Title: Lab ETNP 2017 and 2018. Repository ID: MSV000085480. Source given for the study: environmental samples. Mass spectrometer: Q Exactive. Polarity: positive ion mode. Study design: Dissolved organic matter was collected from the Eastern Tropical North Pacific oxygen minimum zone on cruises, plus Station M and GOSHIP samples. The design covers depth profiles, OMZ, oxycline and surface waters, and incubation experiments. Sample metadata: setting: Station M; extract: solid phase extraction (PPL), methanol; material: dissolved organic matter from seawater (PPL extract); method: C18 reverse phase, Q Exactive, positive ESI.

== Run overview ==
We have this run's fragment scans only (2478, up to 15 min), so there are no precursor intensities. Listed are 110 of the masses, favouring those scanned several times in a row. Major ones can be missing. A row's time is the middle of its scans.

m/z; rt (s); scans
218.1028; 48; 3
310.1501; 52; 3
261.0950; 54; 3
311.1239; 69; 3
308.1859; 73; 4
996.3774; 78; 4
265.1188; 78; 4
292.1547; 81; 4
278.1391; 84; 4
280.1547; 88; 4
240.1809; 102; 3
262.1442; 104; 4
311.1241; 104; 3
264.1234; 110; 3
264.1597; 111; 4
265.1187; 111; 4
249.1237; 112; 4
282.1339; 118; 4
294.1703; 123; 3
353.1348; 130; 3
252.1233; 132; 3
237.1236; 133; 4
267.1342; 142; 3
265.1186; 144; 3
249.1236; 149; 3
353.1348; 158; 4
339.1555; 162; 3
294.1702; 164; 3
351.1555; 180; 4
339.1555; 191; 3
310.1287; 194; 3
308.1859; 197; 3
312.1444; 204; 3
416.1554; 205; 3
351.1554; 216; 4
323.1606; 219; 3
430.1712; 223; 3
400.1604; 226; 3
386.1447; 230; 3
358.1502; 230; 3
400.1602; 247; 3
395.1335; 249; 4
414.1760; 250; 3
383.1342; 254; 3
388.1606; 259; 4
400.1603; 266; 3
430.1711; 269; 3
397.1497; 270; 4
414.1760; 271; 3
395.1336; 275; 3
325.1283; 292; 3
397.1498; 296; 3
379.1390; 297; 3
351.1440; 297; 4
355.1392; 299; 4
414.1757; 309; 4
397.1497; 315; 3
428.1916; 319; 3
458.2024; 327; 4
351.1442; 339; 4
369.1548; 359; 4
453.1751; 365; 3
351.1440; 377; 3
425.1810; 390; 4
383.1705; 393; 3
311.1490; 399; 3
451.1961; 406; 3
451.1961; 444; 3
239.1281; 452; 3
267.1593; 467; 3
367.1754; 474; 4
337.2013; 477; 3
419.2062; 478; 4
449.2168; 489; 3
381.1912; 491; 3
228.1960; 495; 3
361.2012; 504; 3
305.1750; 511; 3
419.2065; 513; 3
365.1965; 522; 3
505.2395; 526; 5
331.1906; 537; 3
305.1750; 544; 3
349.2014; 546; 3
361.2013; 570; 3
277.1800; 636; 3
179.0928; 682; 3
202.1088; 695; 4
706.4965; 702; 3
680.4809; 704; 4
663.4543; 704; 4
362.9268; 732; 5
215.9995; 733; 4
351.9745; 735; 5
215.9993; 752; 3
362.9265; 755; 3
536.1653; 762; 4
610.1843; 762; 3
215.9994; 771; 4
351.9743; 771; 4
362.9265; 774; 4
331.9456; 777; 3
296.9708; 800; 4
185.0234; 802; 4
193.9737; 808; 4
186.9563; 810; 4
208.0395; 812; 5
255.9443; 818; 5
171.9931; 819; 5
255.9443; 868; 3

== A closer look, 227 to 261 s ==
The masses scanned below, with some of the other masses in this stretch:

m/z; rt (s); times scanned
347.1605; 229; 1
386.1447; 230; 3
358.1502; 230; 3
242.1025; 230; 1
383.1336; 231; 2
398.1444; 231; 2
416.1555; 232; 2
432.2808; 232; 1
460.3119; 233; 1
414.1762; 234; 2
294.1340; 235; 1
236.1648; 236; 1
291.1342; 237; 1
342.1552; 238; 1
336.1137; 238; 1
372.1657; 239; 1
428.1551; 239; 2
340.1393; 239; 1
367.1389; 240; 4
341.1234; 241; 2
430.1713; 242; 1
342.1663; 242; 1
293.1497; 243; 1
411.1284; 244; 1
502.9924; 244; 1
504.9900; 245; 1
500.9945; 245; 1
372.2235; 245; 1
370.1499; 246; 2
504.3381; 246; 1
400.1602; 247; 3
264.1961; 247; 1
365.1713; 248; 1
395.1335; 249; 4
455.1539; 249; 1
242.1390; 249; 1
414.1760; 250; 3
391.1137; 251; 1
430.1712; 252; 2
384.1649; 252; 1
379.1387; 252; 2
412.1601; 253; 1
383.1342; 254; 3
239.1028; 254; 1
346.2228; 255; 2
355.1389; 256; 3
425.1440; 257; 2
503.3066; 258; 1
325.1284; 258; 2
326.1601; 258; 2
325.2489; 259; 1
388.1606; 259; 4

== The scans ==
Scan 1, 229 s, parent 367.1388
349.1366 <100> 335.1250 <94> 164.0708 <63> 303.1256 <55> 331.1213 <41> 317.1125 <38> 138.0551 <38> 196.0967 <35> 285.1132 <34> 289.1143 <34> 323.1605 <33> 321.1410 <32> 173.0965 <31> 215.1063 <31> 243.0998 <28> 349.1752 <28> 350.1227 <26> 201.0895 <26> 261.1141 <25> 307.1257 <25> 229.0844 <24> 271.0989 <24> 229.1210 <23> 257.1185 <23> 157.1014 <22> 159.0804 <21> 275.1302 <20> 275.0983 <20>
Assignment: By mass alone: 157.1014 C12H13+, 138.0551 C7H8NO2+. No formula scored well. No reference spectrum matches.

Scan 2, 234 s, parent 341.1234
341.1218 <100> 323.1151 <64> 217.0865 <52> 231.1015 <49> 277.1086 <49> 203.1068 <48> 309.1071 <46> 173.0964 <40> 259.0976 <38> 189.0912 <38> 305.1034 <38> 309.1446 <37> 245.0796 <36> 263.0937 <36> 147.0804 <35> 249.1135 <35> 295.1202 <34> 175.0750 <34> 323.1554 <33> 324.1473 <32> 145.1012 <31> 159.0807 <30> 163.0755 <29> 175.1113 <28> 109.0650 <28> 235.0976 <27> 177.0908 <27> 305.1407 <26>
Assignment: C16H21O8+; most likely C16H20O8 as [M+H]+. No structure assigned. (p = 0.95).
Peak assignments:
- m/z 109.0650 C7H9O+
- m/z 147.0804 C10H11O+
- m/z 159.0807 C11H11O+
- m/z 163.0755 C10H11O2+
- m/z 173.0964 C12H13O+
- m/z 175.0750 C11H11O2+
- m/z 175.1113 C12H15O+
- m/z 177.0908 C11H13O2+
- m/z 189.0912 C12H13O2+
- m/z 203.1068 C13H15O2+
- m/z 217.0865 C13H13O3+
- m/z 231.1015 C14H15O3+
- m/z 235.0976 C13H15O4+
- m/z 259.0976 C15H15O4+
- m/z 305.1034 C16H17O6+
- m/z 341.1218 C16H21O8+ (precursor)

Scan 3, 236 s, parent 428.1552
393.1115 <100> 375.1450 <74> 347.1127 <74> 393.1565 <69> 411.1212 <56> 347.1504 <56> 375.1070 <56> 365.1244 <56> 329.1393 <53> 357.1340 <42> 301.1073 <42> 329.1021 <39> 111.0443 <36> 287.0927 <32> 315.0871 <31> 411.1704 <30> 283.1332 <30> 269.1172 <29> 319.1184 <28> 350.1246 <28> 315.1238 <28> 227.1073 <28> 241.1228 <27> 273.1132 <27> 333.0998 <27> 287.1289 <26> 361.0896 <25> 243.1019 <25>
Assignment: The ion is C19H26NO10+. (p = 0.99).
Peak assignments:
- m/z 111.0443 C6H7O2+
- m/z 227.1073 C15H15O2+
- m/z 241.1228 C16H17O2+
- m/z 243.1019 C15H15O3+
- m/z 269.1172 C17H17O3+
- m/z 273.1132 C16H17O4+
- m/z 283.1332 C18H19O3+
- m/z 287.0927 C16H15O5+
- m/z 287.1289 C17H19O4+
- m/z 301.1073 C17H17O5+
- m/z 315.0871 C17H15O6+
- m/z 315.1238 C18H19O5+
- m/z 319.1184 C17H19O6+
- m/z 329.1021 C18H17O6+
- m/z 347.1127 C18H19O7+
- m/z 350.1246 C17H20NO7+
- m/z 365.1244 C18H21O8+
- m/z 375.1070 C19H19O8+

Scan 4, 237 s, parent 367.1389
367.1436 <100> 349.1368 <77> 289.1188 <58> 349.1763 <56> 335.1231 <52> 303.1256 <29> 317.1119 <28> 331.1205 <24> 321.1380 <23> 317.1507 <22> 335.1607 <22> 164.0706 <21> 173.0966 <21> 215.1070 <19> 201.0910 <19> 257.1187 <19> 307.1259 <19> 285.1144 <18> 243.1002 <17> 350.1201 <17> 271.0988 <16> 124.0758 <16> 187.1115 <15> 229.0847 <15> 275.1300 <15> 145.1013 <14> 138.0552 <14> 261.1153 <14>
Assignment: Best ion formula, uncertain: C18H23O8+.

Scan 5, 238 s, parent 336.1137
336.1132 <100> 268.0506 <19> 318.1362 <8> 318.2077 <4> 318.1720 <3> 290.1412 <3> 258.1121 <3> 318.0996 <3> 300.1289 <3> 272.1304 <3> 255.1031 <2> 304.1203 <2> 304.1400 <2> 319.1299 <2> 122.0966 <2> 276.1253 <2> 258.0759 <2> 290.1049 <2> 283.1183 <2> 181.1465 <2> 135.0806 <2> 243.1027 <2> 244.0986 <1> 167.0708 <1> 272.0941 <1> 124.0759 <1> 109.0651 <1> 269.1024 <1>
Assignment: Precursor loses C5H8 to 268.0506. By mass alone: 135.0806 C9H11O+, 124.0759 C7H10NO+, 122.0966 C8H12N+, 109.0651 C7H9O+. No formula scored well. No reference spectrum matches.

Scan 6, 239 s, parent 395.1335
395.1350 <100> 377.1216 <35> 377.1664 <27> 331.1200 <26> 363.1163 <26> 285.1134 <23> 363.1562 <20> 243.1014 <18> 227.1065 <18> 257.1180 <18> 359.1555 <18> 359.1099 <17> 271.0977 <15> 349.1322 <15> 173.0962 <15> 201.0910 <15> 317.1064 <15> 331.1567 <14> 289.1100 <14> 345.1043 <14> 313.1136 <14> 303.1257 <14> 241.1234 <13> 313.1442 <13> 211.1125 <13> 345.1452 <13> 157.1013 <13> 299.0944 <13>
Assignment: C19H23O9+; most likely C19H22O9 as [M+H]+. No structure assigned.

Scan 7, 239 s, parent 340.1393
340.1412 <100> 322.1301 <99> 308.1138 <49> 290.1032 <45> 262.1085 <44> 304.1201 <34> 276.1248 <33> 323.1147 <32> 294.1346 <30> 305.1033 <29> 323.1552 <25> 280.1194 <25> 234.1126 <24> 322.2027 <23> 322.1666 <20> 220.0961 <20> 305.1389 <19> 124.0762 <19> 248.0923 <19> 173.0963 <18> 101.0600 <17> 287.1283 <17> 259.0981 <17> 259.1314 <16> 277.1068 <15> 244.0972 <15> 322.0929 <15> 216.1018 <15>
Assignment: The ion is C16H22NO7+. (p = 0.99).
Peak assignments:
- m/z 101.0600 C5H9O2+
- m/z 124.0762 C7H10NO+
- m/z 173.0963 C12H13O+
- m/z 216.1018 C13H14NO2+
- m/z 220.0961 C12H14NO3+
- m/z 234.1126 C13H16NO3+
- m/z 244.0972 C14H14NO3+
- m/z 248.0923 C13H14NO4+
- m/z 262.1085 C14H16NO4+
- m/z 277.1068 C15H17O5+
- m/z 290.1032 C15H16NO5+
- m/z 294.1346 C15H20NO5+
- m/z 305.1033 C16H17O6+
- m/z 308.1138 C15H18NO6+
- m/z 340.1412 C16H22NO7+ (precursor)

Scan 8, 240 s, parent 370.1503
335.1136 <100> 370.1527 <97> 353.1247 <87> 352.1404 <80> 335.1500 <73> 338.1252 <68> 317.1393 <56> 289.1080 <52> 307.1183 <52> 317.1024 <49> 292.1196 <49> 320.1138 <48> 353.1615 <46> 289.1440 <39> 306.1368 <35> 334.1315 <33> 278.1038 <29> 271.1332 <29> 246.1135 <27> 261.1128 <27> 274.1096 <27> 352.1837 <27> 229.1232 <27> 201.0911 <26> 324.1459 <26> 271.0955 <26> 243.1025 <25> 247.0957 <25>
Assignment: Precursor loses NH3 to 353.1247, H2O to 352.1404, CH4O to 338.1252, H2O + NH3 to 335.1136. No formula scored well. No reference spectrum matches.

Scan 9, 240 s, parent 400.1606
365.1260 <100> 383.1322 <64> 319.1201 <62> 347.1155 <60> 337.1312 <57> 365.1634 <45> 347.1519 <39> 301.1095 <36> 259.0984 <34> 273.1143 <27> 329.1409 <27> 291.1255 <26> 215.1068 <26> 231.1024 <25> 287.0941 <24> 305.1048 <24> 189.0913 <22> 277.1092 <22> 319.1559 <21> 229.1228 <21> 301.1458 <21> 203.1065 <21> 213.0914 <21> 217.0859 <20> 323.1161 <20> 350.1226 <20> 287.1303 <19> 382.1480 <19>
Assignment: The ion is C18H26NO9+. This scan alone may not settle the call.

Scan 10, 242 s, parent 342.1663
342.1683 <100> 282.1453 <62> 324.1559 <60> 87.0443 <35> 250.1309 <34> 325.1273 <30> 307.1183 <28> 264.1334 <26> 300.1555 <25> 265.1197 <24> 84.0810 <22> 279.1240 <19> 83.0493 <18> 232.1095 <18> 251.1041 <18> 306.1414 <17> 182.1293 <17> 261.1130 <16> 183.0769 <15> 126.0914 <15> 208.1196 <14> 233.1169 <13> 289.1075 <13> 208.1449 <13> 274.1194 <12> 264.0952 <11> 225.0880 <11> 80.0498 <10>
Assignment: Best ion formula, uncertain: C15H24N3O6+. (p = 0.53).
Peak assignments:
- m/z 80.0498 C5H6N+
- m/z 83.0493 C5H7O+
- m/z 84.0810 C5H10N+
- m/z 87.0443 C4H7O2+
- m/z 126.0914 C7H12NO+
- m/z 182.1293 C9H16N3O+
- m/z 183.0769 C8H11N2O3+
- m/z 208.1449 C11H18N3O+
- m/z 225.0880 C10H13N2O4+
- m/z 232.1095 C14H16O3+•
- m/z 233.1169 C14H17O3+
- m/z 250.1309 C13H18N2O3+•
- m/z 274.1194 C14H16N3O3+
- m/z 282.1453 C13H20N3O4+
- m/z 300.1555 C13H22N3O5+
- m/z 324.1559 C15H22N3O5+
- m/z 342.1683 C15H24N3O6+ (precursor)

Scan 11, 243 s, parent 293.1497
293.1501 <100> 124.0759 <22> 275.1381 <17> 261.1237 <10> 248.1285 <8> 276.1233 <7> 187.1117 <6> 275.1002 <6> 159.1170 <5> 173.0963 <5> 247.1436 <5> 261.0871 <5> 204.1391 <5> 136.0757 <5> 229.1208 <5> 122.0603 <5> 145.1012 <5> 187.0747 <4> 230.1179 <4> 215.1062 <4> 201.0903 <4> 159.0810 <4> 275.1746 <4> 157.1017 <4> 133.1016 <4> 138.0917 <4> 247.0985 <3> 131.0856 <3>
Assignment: C15H21N2O4+; most likely C15H20N2O4 as [M+H]+. No structure assigned. (p = 0.85).
Peak assignments:
- m/z 122.0603 C7H8NO+
- m/z 124.0759 C7H10NO+
- m/z 131.0856 C10H11+
- m/z 133.1016 C10H13+
- m/z 136.0757 C8H10NO+
- m/z 138.0917 C8H12NO+
- m/z 157.1017 C12H13+
- m/z 159.0810 C11H11O+
- m/z 159.1170 C12H15+
- m/z 173.0963 C12H13O+
- m/z 187.0747 C12H11O2+
- m/z 187.1117 C13H15O+
- m/z 201.0903 C13H13O2+
- m/z 204.1391 C13H18NO+
- m/z 215.1062 C14H15O2+
- m/z 230.1179 C14H16NO2+
- m/z 247.1436 C14H19N2O2+
- m/z 248.1285 C14H18NO3+
- m/z 261.1237 C14H17N2O3+
- m/z 276.1233 C15H18NO4+
- m/z 293.1501 C15H21N2O4+ (precursor)

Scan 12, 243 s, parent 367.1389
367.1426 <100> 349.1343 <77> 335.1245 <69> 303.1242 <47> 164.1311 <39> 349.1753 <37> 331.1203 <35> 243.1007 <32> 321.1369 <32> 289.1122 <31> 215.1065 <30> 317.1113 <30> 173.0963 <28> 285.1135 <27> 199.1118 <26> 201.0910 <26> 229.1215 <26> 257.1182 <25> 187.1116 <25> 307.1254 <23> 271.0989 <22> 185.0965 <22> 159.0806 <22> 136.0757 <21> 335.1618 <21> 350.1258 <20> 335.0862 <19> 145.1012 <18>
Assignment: By mass alone: 136.0757 C8H10NO+. No formula scored well. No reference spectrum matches.

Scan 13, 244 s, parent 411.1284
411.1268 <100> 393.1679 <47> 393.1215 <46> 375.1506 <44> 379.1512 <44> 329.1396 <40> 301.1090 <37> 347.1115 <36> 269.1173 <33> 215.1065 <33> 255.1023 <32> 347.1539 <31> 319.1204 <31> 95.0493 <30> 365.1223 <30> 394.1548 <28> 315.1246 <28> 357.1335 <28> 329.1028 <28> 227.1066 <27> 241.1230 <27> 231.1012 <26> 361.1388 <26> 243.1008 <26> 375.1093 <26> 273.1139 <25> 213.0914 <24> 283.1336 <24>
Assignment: C19H23O10+; most likely C19H22O10 as [M+H]+. No structure assigned.

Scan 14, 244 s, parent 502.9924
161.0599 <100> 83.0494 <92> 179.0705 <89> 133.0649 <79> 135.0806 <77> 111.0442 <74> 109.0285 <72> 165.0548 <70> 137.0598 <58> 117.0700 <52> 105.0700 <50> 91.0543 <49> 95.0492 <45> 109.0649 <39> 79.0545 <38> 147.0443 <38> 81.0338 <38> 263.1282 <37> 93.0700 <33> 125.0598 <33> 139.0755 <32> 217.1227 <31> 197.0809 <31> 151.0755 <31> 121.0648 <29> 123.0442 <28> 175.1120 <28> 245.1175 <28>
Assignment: By mass alone: 135.0806 C9H11O+, 125.0598 C7H9O2+, 123.0442 C7H7O2+, 121.0648 C8H9O+, 117.0700 C9H9+, 111.0442 C6H7O2+, 109.0649 C7H9O+, 109.0285 C6H5O2+, 105.0700 C8H9+, 95.0492 C6H7O+, 93.0700 C7H9+, 91.0543 C7H7+, 83.0494 C5H7O+, 81.0338 C5H5O+, 79.0545 C6H7+. No formula scored well. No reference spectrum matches.

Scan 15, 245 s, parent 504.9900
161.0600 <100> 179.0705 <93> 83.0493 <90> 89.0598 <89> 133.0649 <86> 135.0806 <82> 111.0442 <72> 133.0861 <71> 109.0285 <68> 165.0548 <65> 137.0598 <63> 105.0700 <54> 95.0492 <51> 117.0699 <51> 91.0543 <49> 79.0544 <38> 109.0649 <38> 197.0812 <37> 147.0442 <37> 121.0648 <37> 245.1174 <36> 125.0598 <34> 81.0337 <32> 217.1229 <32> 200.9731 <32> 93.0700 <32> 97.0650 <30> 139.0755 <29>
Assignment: By mass alone: 135.0806 C9H11O+, 133.0861 C6H13O3+, 125.0598 C7H9O2+, 121.0648 C8H9O+, 117.0699 C9H9+, 111.0442 C6H7O2+, 109.0649 C7H9O+, 109.0285 C6H5O2+, 105.0700 C8H9+, 97.0650 C6H9O+, 95.0492 C6H7O+, 93.0700 C7H9+, 91.0543 C7H7+, 89.0598 C4H9O2+, 83.0493 C5H7O+, 81.0337 C5H5O+, 79.0544 C6H7+. Formula candidates: C23H15BrNaO7+ 0.19. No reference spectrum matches.

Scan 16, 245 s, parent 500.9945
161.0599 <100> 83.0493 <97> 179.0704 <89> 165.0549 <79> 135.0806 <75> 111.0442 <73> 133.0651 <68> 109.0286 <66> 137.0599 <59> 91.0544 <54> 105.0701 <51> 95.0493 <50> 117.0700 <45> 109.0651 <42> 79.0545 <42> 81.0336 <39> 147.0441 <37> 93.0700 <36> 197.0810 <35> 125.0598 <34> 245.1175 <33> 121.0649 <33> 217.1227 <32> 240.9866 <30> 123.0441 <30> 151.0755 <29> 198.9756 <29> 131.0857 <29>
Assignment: By mass alone: 135.0806 C9H11O+, 131.0857 C10H11+, 125.0598 C7H9O2+, 123.0441 C7H7O2+, 121.0649 C8H9O+, 117.0700 C9H9+, 111.0442 C6H7O2+, 109.0651 C7H9O+, 109.0286 C6H5O2+, 105.0701 C8H9+, 95.0493 C6H7O+, 93.0700 C7H9+, 91.0544 C7H7+, 83.0493 C5H7O+, 81.0336 C5H5O+, 79.0545 C6H7+. Formula candidates: C24H15BrNaO6+ 0.12. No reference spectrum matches.

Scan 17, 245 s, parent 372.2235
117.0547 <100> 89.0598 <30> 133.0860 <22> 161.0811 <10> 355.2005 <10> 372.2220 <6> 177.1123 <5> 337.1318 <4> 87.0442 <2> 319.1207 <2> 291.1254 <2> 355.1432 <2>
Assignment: [M+NH4]+ of C15H30O9, probably COC(=O)COCCOCCOCCOCCOCCOCCO. (p = 0.73). Likely class: Carboxylic acids and derivatives.
Chance of each structure for C15H30O9 [M+NH4]+:
- COC(=O)COCCOCCOCCOCCOCCOCCO, p=73%
- O=C(O)CCOCCOCCOCCOCCOCCOCCO, p=5%
- something else, p=22%
Peak assignments:
- m/z 89.0598 C4H9O2+ (piece *CCOCCO)
- m/z 117.0547 C5H9O3+
- m/z 133.0860 C6H13O3+ (piece *CCOCCOCCO)
- m/z 161.0811 C7H13O4+
- m/z 177.1123 C8H17O4+ (piece *CCOCCOCCOCCO)
- m/z 372.2220 C15H34NO9+ (precursor)

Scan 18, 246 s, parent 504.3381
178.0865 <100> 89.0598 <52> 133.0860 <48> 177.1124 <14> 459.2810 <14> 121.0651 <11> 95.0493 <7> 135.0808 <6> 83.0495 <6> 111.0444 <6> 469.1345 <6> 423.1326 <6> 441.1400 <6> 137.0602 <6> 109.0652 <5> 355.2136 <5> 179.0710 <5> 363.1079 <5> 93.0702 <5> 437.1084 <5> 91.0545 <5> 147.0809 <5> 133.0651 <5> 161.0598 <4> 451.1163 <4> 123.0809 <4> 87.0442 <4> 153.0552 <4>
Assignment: The ion is C22H50NO11+. This scan alone may not settle the call. (p = 0.95).
Peak assignments:
- m/z 83.0495 C5H7O+
- m/z 87.0442 C4H7O2+
- m/z 89.0598 C4H9O2+
- m/z 91.0545 C7H7+
- m/z 93.0702 C7H9+
- m/z 95.0493 C6H7O+
- m/z 109.0652 C7H9O+
- m/z 111.0444 C6H7O2+
- m/z 121.0651 C8H9O+
- m/z 123.0809 C8H11O+
- m/z 133.0651 C9H9O+
- m/z 133.0860 C6H13O3+
- m/z 135.0808 C9H11O+
- m/z 137.0602 C8H9O2+
- m/z 147.0809 C10H11O+
- m/z 153.0552 C8H9O3+
- m/z 161.0598 C10H9O2+
- m/z 177.1124 C8H17O4+
- m/z 178.0865 C10H12NO2+
- m/z 179.0710 C10H11O3+
- m/z 459.2810 C20H43O11+

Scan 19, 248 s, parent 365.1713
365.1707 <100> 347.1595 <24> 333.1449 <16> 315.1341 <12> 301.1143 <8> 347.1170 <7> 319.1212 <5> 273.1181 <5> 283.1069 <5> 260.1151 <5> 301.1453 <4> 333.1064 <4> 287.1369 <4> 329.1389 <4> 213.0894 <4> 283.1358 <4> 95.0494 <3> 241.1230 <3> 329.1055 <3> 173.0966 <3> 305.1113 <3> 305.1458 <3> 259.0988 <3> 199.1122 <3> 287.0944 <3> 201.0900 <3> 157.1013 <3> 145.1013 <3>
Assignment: C18H25N2O6+; most likely C18H24N2O6 as [M+H]+. No structure assigned. (p = 0.82).
Peak assignments:
- m/z 95.0494 C6H7O+
- m/z 157.1013 C12H13+
- m/z 173.0966 C12H13O+
- m/z 199.1122 C14H15O+
- m/z 241.1230 C16H17O2+
- m/z 260.1151 C14H16N2O3+•
- m/z 287.1369 C13H21NO6+•
- m/z 315.1341 C17H19N2O4+
- m/z 333.1449 C17H21N2O5+
- m/z 347.1595 C18H23N2O5+
- m/z 365.1707 C18H25N2O6+ (precursor)

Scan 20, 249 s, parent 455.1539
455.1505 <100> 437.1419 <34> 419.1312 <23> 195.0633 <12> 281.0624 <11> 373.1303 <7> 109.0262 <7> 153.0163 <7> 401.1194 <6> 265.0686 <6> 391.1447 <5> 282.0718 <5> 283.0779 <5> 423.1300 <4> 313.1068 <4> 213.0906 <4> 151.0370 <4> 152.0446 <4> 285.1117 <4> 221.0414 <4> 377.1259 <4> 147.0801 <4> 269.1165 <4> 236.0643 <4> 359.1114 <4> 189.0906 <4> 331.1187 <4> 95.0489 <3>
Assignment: By mass alone: 95.0489 C6H7O+. No formula scored well. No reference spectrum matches.

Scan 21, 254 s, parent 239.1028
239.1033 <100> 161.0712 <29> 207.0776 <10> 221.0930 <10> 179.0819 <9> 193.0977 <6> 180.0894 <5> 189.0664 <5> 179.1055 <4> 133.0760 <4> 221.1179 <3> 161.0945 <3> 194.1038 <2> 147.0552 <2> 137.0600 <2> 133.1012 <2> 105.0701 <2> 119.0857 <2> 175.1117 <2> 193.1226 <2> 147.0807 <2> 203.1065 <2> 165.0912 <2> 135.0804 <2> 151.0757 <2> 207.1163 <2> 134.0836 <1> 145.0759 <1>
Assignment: C11H15N2O4+; most likely C11H14N2O4 as [M+H]+. No structure assigned. (p = 0.96).
Chance of each structure for C11H14N2O4 [M+H]+:
- 3-[5-(3-methoxy-3-oxopropyl)pyrazin-2-yl]propanoic acid, COC(=O)CCc1cnc(CCC(=O)O)cn1, p=17%
- something else, p=83%
Peak assignments:
- m/z 105.0701 C8H9+
- m/z 119.0857 C9H11+
- m/z 133.0760 C8H9N2+
- m/z 133.1012 C10H13+
- m/z 135.0804 C9H11O+
- m/z 137.0600 C8H9O2+
- m/z 145.0759 C9H9N2+
- m/z 147.0552 C8H7N2O+
- m/z 147.0807 C10H11O+
- m/z 151.0757 C9H11O2+
- m/z 161.0712 C9H9N2O+
- m/z 165.0912 C10H13O2+
- m/z 179.0819 C9H11N2O2+
- m/z 180.0894 C9H12N2O2+•
- m/z 189.0664 C10H9N2O2+
- m/z 193.0977 C10H13N2O2+
- m/z 207.0776 C10H11N2O3+
- m/z 221.0930 C11H13N2O3+
- m/z 239.1033 C11H15N2O4+ (precursor)

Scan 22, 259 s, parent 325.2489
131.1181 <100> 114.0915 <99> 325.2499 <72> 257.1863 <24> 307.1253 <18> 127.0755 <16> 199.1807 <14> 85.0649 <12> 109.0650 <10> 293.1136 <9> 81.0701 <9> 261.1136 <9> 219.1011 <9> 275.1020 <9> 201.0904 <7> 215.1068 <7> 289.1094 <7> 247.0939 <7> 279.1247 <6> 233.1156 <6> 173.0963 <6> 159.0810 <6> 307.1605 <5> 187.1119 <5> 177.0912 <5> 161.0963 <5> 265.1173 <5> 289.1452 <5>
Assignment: The ion is C18H33N2O3+. (p = 1.00).
Peak assignments:
- m/z 81.0701 C6H9+
- m/z 85.0649 C5H9O+
- m/z 109.0650 C7H9O+
- m/z 114.0915 C6H12NO+
- m/z 127.0755 C7H11O2+
- m/z 131.1181 C6H15N2O+
- m/z 159.0810 C11H11O+
- m/z 161.0963 C11H13O+
- m/z 173.0963 C12H13O+
- m/z 177.0912 C11H13O2+
- m/z 199.1807 C11H23N2O+
- m/z 257.1863 C13H25N2O3+
- m/z 325.2499 C18H33N2O3+ (precursor)

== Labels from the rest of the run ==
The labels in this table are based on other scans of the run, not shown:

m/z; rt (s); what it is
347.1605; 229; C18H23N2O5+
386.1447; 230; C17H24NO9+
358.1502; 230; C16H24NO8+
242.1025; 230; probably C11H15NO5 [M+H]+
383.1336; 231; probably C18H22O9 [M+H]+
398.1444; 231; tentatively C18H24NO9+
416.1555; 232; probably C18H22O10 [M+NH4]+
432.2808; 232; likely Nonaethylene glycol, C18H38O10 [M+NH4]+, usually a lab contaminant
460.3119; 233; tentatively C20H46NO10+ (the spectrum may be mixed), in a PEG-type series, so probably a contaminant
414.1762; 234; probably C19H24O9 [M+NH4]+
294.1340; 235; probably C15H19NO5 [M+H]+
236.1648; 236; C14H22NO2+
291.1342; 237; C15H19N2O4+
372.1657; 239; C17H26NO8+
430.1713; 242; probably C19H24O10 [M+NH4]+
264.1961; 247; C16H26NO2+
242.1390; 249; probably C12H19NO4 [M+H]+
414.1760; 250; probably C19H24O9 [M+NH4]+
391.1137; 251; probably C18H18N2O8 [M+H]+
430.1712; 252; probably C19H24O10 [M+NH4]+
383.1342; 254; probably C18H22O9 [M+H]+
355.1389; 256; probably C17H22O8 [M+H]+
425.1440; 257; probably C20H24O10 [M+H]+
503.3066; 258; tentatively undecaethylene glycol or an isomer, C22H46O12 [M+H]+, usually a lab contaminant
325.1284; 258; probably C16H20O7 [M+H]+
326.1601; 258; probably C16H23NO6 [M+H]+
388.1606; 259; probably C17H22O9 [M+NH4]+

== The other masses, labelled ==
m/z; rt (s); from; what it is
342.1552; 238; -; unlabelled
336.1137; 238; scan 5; unlabelled
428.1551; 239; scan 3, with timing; probably [M+NH4]+ of the molecule that gives 411.1284 (C19H22O10)
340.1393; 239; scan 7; C16H22NO7+
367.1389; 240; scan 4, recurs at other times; tentatively C18H23O8+ (perhaps background, or a peak's tail)
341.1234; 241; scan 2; probably C16H20O8 [M+H]+
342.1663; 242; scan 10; tentatively C15H24N3O6+
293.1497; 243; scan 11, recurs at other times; probably C15H20N2O4 [M+H]+ (perhaps background, or a peak's tail)
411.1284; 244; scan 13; probably C19H22O10 [M+H]+
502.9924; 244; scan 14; unlabelled
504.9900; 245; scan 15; unlabelled
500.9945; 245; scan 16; unlabelled
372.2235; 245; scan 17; likely COC(=O)COCCOCCOCCOCCOCCOCCO, C15H30O9 [M+NH4]+, usually a lab contaminant
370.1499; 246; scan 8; unlabelled
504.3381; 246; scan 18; probably C22H50NO11+, in a PEG-type series, so probably a contaminant
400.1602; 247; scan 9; probably C18H26NO9+
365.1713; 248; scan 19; probably C18H24N2O6 [M+H]+
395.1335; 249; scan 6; probably C19H22O9 [M+H]+
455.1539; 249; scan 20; unlabelled
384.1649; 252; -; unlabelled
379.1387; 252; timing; probably [M+H-H2O]+ of the molecule that gives 414.1760 (C19H24O9)
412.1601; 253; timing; probably [M+NH4]+ of the molecule that gives 395.1335 (C19H22O9)
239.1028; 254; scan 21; probably C11H14N2O4 [M+H]+
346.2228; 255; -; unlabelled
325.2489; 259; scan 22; C18H33N2O3+

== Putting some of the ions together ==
- At 244 s, 2 masses probably come from one molecule, C19H22O10: 411.1284 [M+H]+ and 428.1551 [M+NH4]+.
- At 249 s, 2 masses probably come from one molecule, C19H22O9: 395.1335 [M+H]+ and 412.1601 [M+NH4]+.
- At 250 s, 2 masses probably come from one molecule, C19H24O9: 414.1760 [M+NH4]+ and 379.1387 [M+H-H2O]+.